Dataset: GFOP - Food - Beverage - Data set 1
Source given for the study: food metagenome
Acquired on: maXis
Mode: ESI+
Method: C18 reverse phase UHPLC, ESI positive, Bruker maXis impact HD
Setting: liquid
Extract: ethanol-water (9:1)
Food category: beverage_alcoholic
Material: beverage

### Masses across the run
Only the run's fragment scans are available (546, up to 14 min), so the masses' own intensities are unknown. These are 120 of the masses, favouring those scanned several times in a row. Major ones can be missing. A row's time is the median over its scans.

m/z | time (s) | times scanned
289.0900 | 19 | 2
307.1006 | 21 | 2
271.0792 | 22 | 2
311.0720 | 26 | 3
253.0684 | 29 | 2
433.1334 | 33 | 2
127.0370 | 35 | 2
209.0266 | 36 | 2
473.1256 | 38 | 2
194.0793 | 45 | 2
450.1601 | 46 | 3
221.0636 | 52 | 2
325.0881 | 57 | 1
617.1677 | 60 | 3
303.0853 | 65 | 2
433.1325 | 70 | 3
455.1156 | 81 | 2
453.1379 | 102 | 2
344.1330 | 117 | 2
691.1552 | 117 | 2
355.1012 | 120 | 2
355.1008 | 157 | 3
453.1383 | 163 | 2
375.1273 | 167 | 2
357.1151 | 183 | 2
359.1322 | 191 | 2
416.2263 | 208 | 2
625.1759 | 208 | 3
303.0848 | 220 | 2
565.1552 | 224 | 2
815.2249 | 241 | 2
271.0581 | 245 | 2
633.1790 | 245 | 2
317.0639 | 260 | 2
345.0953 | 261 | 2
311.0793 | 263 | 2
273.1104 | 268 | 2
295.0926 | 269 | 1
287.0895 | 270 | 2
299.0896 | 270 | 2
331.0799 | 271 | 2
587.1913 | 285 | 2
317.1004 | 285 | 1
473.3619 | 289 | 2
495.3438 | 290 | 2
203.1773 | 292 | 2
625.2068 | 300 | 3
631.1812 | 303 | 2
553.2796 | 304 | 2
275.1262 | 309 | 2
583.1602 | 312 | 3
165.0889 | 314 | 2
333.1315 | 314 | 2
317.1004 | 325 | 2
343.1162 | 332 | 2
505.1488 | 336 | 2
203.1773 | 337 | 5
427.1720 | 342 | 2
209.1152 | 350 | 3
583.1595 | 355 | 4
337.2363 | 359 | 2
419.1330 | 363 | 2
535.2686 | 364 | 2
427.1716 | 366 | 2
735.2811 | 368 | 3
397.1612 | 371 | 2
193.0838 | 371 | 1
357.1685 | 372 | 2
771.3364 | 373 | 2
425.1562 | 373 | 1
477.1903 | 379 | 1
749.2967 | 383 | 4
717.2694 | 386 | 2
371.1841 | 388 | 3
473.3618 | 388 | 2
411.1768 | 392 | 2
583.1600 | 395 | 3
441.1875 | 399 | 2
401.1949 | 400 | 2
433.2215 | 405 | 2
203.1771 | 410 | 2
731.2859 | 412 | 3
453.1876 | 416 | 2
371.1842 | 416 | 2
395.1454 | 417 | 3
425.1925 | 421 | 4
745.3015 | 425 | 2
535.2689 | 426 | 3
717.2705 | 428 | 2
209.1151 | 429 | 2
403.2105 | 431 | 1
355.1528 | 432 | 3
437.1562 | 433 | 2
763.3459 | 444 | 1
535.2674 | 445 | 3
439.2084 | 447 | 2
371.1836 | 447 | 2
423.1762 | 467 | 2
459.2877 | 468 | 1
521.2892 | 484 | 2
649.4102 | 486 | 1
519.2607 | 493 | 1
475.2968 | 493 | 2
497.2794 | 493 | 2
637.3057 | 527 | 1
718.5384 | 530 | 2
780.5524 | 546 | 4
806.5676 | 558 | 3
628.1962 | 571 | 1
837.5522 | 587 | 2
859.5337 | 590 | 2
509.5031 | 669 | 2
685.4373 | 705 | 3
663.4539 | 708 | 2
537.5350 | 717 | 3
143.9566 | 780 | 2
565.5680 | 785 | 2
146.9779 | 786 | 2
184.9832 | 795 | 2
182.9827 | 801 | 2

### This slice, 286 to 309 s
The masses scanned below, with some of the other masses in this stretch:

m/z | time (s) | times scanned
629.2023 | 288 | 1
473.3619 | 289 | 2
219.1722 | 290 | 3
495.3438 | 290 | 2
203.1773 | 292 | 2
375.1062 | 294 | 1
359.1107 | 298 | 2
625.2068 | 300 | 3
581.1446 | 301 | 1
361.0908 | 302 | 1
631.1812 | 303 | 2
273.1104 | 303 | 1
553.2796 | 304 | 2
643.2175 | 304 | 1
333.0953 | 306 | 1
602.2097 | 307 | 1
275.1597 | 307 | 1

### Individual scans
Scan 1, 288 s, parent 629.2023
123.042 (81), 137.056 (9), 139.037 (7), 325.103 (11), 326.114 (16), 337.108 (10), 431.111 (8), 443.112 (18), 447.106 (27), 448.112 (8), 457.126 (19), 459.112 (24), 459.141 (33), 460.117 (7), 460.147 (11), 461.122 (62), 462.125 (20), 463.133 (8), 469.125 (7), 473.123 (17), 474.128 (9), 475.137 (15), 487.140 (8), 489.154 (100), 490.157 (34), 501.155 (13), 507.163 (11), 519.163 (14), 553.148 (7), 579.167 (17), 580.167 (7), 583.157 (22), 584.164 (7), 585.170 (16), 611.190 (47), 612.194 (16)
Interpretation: Mass differences fit H2O to 611.190, C2H6O to 583.157. Candidate ion formulas, none certain: C28H37O16+ 0.75; C26H38NaO16+ 0.20. The first would be C28H36O16 as [M+H]+. Under C28H37O16+: fragment formulas: 611.190 C28H35O15+, 585.170 C26H33O15+, 583.157 C26H31O15+, 579.167 C27H31O14+, 553.148 C25H29O14+, 519.163 C22H31O14+, 507.163 C21H31O14+, 501.155 C22H29O13+, 489.154 C21H29O13+, 487.140 C21H27O13+, 475.137 C20H27O13+, 473.123 C20H25O13+, 469.125 C21H25O12+, 463.133 C26H23O8+, 461.122 C19H25O13+, 459.141 C20H27O12+, 459.112 C19H23O13+, 457.126 C20H25O12+, 447.106 C18H23O13+, 443.112 C19H23O12+, 431.111 C18H23O12+, 337.108 C13H21O10+, 325.103 C19H17O5+, 139.037 C7H7O3+, 123.042 C7H7O2+. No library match.

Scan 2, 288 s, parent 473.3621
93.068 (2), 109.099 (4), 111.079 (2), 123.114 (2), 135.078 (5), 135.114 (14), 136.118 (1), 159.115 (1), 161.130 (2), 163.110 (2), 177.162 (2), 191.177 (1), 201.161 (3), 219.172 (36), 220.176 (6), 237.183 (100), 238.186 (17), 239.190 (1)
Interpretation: The ion is C30H49O4+. Class: Prenol lipids.
Peak formulas, by exact mass:
  237.183: C15H25O2+
  219.172: C15H23O+
  135.114: C10H15+
  135.078: C9H11O+
  109.099: C8H13+

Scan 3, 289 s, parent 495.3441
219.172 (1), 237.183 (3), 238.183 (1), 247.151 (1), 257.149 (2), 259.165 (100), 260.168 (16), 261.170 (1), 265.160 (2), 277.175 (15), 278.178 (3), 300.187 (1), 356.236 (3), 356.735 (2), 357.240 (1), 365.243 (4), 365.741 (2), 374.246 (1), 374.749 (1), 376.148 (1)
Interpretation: The ion is C30H48NaO4+. This ion alone may not settle the call.

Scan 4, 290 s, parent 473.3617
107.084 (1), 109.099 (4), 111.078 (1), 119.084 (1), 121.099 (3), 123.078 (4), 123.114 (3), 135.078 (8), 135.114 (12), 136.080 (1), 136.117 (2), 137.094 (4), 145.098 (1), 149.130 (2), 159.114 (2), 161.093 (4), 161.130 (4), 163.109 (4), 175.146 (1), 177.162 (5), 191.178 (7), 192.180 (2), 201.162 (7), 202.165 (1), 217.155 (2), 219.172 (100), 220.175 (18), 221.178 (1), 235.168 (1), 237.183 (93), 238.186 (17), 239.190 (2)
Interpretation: The ion is C30H49O4+. Class: Prenol lipids.
Peak formulas, by exact mass:
  237.183: C15H25O2+
  219.172: C15H23O+
  201.162: C15H21+
  191.178: C14H23+
  177.162: C13H21+
  161.130: C12H17+
  161.093: C11H13O+
  137.094: C9H13O+
  135.114: C10H15+
  135.078: C9H11O+

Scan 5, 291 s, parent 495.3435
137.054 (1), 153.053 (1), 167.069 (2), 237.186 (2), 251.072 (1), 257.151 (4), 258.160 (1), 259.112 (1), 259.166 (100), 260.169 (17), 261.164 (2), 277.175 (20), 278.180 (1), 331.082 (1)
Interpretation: The ion is C30H48NaO4+. This ion alone may not settle the call.

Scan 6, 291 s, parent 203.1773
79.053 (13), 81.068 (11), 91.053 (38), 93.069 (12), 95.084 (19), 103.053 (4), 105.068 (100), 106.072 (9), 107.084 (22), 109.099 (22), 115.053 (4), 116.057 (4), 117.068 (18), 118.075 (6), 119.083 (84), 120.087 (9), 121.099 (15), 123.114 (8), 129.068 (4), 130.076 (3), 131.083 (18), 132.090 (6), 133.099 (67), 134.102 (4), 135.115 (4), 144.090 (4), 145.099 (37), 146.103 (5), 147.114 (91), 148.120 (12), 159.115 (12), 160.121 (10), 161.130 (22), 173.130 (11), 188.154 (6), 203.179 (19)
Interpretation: The ion is C15H23+.
Peak formulas, by exact mass:
  203.179: C15H23+ precursor
  173.130: C13H17+ (loss of C2H6)
  161.130: C12H17+ (loss of C3H6)
  159.115: C12H15+ (loss of C3H8)
  147.114: C11H15+ (loss of C4H8)
  145.099: C11H13+ (loss of C4H10)
  135.115: C10H15+ (loss of C5H8)
  133.099: C10H13+ (loss of C5H10)
  123.114: C9H15+ (loss of C6H8)
  121.099: C9H13+ (loss of C6H10)
  119.083: C9H11+ (loss of C6H12)
  117.068: C9H9+ (loss of C6H14)
  109.099: C8H13+ (loss of C7H10)
  107.084: C8H11+ (loss of C7H12)
  105.068: C8H9+ (loss of C7H14)
  103.053: C8H7+
  95.084: C7H11+
  93.069: C7H9+
  91.053: C7H7+
  81.068: C6H9+
  79.053: C6H7+

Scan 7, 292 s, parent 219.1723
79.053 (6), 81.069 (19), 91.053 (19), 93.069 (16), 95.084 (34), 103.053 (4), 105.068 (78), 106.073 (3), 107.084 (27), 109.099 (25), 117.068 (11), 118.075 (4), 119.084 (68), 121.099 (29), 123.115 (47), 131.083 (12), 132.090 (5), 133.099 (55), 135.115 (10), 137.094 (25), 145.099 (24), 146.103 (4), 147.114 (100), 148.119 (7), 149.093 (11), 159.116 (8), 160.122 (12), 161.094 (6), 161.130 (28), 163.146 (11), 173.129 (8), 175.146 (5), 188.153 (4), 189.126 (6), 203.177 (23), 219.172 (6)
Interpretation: The ion is C15H23O+.
Peak formulas, by exact mass:
  219.172: C15H23O+ precursor
  189.126: C13H17O+ (loss of C2H6)
  175.146: C13H19+ (loss of C2H4O)
  163.146: C12H19+ (loss of C3H4O)
  161.130: C12H17+ (loss of C3H6O)
  161.094: C11H13O+ (loss of C4H10)
  159.116: C12H15+ (loss of C3H8O)
  149.093: C10H13O+ (loss of C5H10)
  147.114: C11H15+ (loss of C4H8O)
  145.099: C11H13+ (loss of C4H10O)
  137.094: C9H13O+ (loss of C6H10)
  135.115: C10H15+ (loss of C5H8O)
  133.099: C10H13+ (loss of C5H10O)
  131.083: C10H11+ (loss of C5H12O)
  123.115: C9H15+ (loss of C6H8O)
  121.099: C9H13+ (loss of C6H10O)
  119.084: C9H11+
  117.068: C9H9+
  109.099: C8H13+
  107.084: C8H11+
  105.068: C8H9+
  95.084: C7H11+
  93.069: C7H9+
  91.053: C7H7+
  81.069: C6H9+
  79.053: C6H7+

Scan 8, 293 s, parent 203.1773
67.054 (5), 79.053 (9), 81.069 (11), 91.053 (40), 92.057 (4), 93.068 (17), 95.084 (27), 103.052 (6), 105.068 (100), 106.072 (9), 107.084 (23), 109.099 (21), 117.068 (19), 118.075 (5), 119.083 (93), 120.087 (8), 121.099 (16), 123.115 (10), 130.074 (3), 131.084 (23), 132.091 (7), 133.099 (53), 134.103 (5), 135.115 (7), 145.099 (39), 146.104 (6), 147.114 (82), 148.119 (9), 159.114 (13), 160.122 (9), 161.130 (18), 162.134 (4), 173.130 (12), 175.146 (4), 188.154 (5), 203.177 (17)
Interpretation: The ion is C15H23+.
Peak formulas, by exact mass:
  203.177: C15H23+ precursor
  173.130: C13H17+ (loss of C2H6)
  161.130: C12H17+ (loss of C3H6)
  159.114: C12H15+ (loss of C3H8)
  147.114: C11H15+ (loss of C4H8)
  145.099: C11H13+ (loss of C4H10)
  135.115: C10H15+ (loss of C5H8)
  133.099: C10H13+ (loss of C5H10)
  131.084: C10H11+ (loss of C5H12)
  123.115: C9H15+ (loss of C6H8)
  121.099: C9H13+ (loss of C6H10)
  119.083: C9H11+ (loss of C6H12)
  117.068: C9H9+ (loss of C6H14)
  109.099: C8H13+ (loss of C7H10)
  107.084: C8H11+ (loss of C7H12)
  105.068: C8H9+ (loss of C7H14)
  103.052: C8H7+
  95.084: C7H11+
  93.068: C7H9+
  91.053: C7H7+
  81.069: C6H9+
  79.053: C6H7+
  67.054: C5H7+

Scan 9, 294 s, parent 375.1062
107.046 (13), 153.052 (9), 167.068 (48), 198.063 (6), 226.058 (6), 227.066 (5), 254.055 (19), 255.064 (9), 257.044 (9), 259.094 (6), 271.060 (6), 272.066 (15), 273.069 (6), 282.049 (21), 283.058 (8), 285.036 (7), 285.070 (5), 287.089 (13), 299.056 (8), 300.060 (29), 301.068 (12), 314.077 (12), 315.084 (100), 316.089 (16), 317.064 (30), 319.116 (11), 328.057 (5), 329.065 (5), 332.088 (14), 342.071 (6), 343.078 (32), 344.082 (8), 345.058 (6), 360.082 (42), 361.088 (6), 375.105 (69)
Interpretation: Ion C19H19O8+, likely [M+H]+ of C19H18O8; structure open.
Peak formulas, by exact mass:
  375.105: C19H19O8+ precursor
  345.058: C17H13O8+ (loss of C2H6)
  343.078: C18H15O7+ (loss of CH4O)
  329.065: C17H13O7+ (loss of C2H6O)
  319.116: C17H19O6+ (loss of C2O2)
  317.064: C16H13O7+ (loss of C3H6O)
  315.084: C17H15O6+ (loss of C2H4O2)
  301.068: C16H13O6+ (loss of C3H6O2)
  287.089: C16H15O5+ (loss of C3H4O3)
  285.036: C15H9O6+ (loss of C4H10O2)
  283.058: C16H11O5+ (loss of C3H8O3)
  259.094: C15H15O4+
  255.064: C15H11O4+
  227.066: C14H11O3+
  167.068: C9H11O3+
  153.052: C8H9O3+

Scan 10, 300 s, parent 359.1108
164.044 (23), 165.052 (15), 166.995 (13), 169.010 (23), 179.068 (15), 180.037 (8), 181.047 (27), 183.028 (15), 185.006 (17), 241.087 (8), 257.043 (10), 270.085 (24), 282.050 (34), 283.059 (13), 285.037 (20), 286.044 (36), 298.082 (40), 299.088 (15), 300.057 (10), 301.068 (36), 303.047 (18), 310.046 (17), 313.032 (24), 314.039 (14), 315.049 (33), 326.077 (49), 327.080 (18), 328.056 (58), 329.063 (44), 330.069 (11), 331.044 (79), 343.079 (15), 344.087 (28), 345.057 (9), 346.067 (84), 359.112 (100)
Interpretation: Ion C19H19O7+, likely [M+H]+ of C19H18O7; structure open.
Peak formulas, by exact mass:
  359.112: C19H19O7+ precursor
  343.079: C18H15O7+ (loss of CH4)
  329.063: C17H13O7+ (loss of C2H6)
  315.049: C16H11O7+ (loss of C3H8)
  303.047: C15H11O7+ (loss of C4H8)
  301.068: C16H13O6+ (loss of C3H6O)
  299.088: C17H15O5+ (loss of C2H4O2)
  285.037: C15H9O6+ (loss of C4H10O)
  283.059: C16H11O5+ (loss of C3H8O2)
  257.043: C14H9O5+
  185.006: C7H5O6+
  183.028: C8H7O5+
  181.047: C9H9O4+
  179.068: C10H11O3+
  169.010: C7H5O5+
  165.052: C9H9O3+

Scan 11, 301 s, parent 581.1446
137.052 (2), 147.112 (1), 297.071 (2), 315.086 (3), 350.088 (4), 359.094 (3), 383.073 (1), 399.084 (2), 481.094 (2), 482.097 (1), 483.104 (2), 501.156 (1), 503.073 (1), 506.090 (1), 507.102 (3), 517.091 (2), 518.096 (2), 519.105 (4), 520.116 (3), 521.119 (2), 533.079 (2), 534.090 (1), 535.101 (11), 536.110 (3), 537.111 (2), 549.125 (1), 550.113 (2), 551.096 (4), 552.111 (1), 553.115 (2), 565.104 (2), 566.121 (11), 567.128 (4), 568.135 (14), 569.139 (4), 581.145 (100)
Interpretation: Mass differences fit C2H6O to 535.101, C2H4O2 to 521.119. No confident formula. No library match.

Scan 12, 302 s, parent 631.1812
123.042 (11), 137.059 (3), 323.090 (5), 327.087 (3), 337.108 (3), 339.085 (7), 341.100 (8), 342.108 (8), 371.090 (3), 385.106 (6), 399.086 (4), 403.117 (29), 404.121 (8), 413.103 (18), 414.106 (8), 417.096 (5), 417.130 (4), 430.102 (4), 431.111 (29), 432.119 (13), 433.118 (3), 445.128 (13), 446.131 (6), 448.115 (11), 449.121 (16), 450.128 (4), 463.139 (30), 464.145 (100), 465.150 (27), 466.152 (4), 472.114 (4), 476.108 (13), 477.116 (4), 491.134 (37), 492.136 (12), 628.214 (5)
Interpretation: No confident formula. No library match.

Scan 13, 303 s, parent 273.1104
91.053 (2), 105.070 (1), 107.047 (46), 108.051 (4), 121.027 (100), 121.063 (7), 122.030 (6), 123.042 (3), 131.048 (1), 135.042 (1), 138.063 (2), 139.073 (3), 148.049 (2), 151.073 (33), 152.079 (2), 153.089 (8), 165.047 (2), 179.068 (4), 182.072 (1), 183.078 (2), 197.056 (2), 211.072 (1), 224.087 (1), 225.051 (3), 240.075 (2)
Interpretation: Ion C16H17O4+, likely [M+H]+ of C16H16O4; structure open. Class: Stilbenes.
Peak formulas, by exact mass:
  153.089: C9H13O2+
  151.073: C9H11O2+
  121.063: C8H9O+
  121.027: C7H5O2+
  107.047: C7H7O+

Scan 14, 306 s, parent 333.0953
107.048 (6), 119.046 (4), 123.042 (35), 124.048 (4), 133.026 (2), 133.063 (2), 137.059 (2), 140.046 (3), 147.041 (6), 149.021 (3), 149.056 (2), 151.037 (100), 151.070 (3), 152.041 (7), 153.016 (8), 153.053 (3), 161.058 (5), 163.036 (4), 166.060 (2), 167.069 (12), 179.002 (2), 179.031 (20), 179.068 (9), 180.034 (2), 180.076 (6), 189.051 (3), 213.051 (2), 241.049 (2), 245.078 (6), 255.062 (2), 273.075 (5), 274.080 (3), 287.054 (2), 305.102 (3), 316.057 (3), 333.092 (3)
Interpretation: Ion C17H17O7+, likely [M+H]+ of C17H16O7; structure open. Class: Isoflavonoids.
Peak formulas, by exact mass:
  333.092: C17H17O7+ precursor
  273.075: C15H13O5+ (loss of C2H4O2)
  245.078: C14H13O4+ (loss of C3H4O3)
  179.068: C10H11O3+
  179.031: C9H7O4+
  167.069: C9H11O3+
  161.058: C10H9O2+
  153.016: C7H5O4+
  151.037: C8H7O3+
  147.041: C9H7O2+
  123.042: C7H7O2+
  107.048: C7H7O+

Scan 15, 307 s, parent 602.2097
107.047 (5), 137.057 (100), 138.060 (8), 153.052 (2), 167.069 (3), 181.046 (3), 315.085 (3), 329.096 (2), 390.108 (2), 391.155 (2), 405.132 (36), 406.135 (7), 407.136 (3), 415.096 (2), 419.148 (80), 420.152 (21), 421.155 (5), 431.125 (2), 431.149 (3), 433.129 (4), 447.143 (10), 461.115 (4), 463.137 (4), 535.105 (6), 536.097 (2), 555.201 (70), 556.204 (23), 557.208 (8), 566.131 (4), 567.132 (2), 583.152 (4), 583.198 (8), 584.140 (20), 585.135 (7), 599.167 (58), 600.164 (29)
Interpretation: Candidate ion formulas, none certain: C26H36NO15+ 0.20. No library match.

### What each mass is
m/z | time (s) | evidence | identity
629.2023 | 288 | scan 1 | unknown
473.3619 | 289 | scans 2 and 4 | C30H49O4+
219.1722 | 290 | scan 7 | C15H23O+
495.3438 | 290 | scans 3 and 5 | probably C30H48NaO4+
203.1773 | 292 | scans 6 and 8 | C15H23+
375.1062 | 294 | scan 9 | probably C19H18O8 [M+H]+
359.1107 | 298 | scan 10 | probably C19H18O7 [M+H]+
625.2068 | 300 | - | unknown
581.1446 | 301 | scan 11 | unknown
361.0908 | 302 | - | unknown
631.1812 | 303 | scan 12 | unknown
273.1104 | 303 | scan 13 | probably C16H16O4 [M+H]+
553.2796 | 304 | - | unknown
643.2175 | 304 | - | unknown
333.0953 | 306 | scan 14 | probably C17H16O7 [M+H]+
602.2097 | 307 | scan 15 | unknown
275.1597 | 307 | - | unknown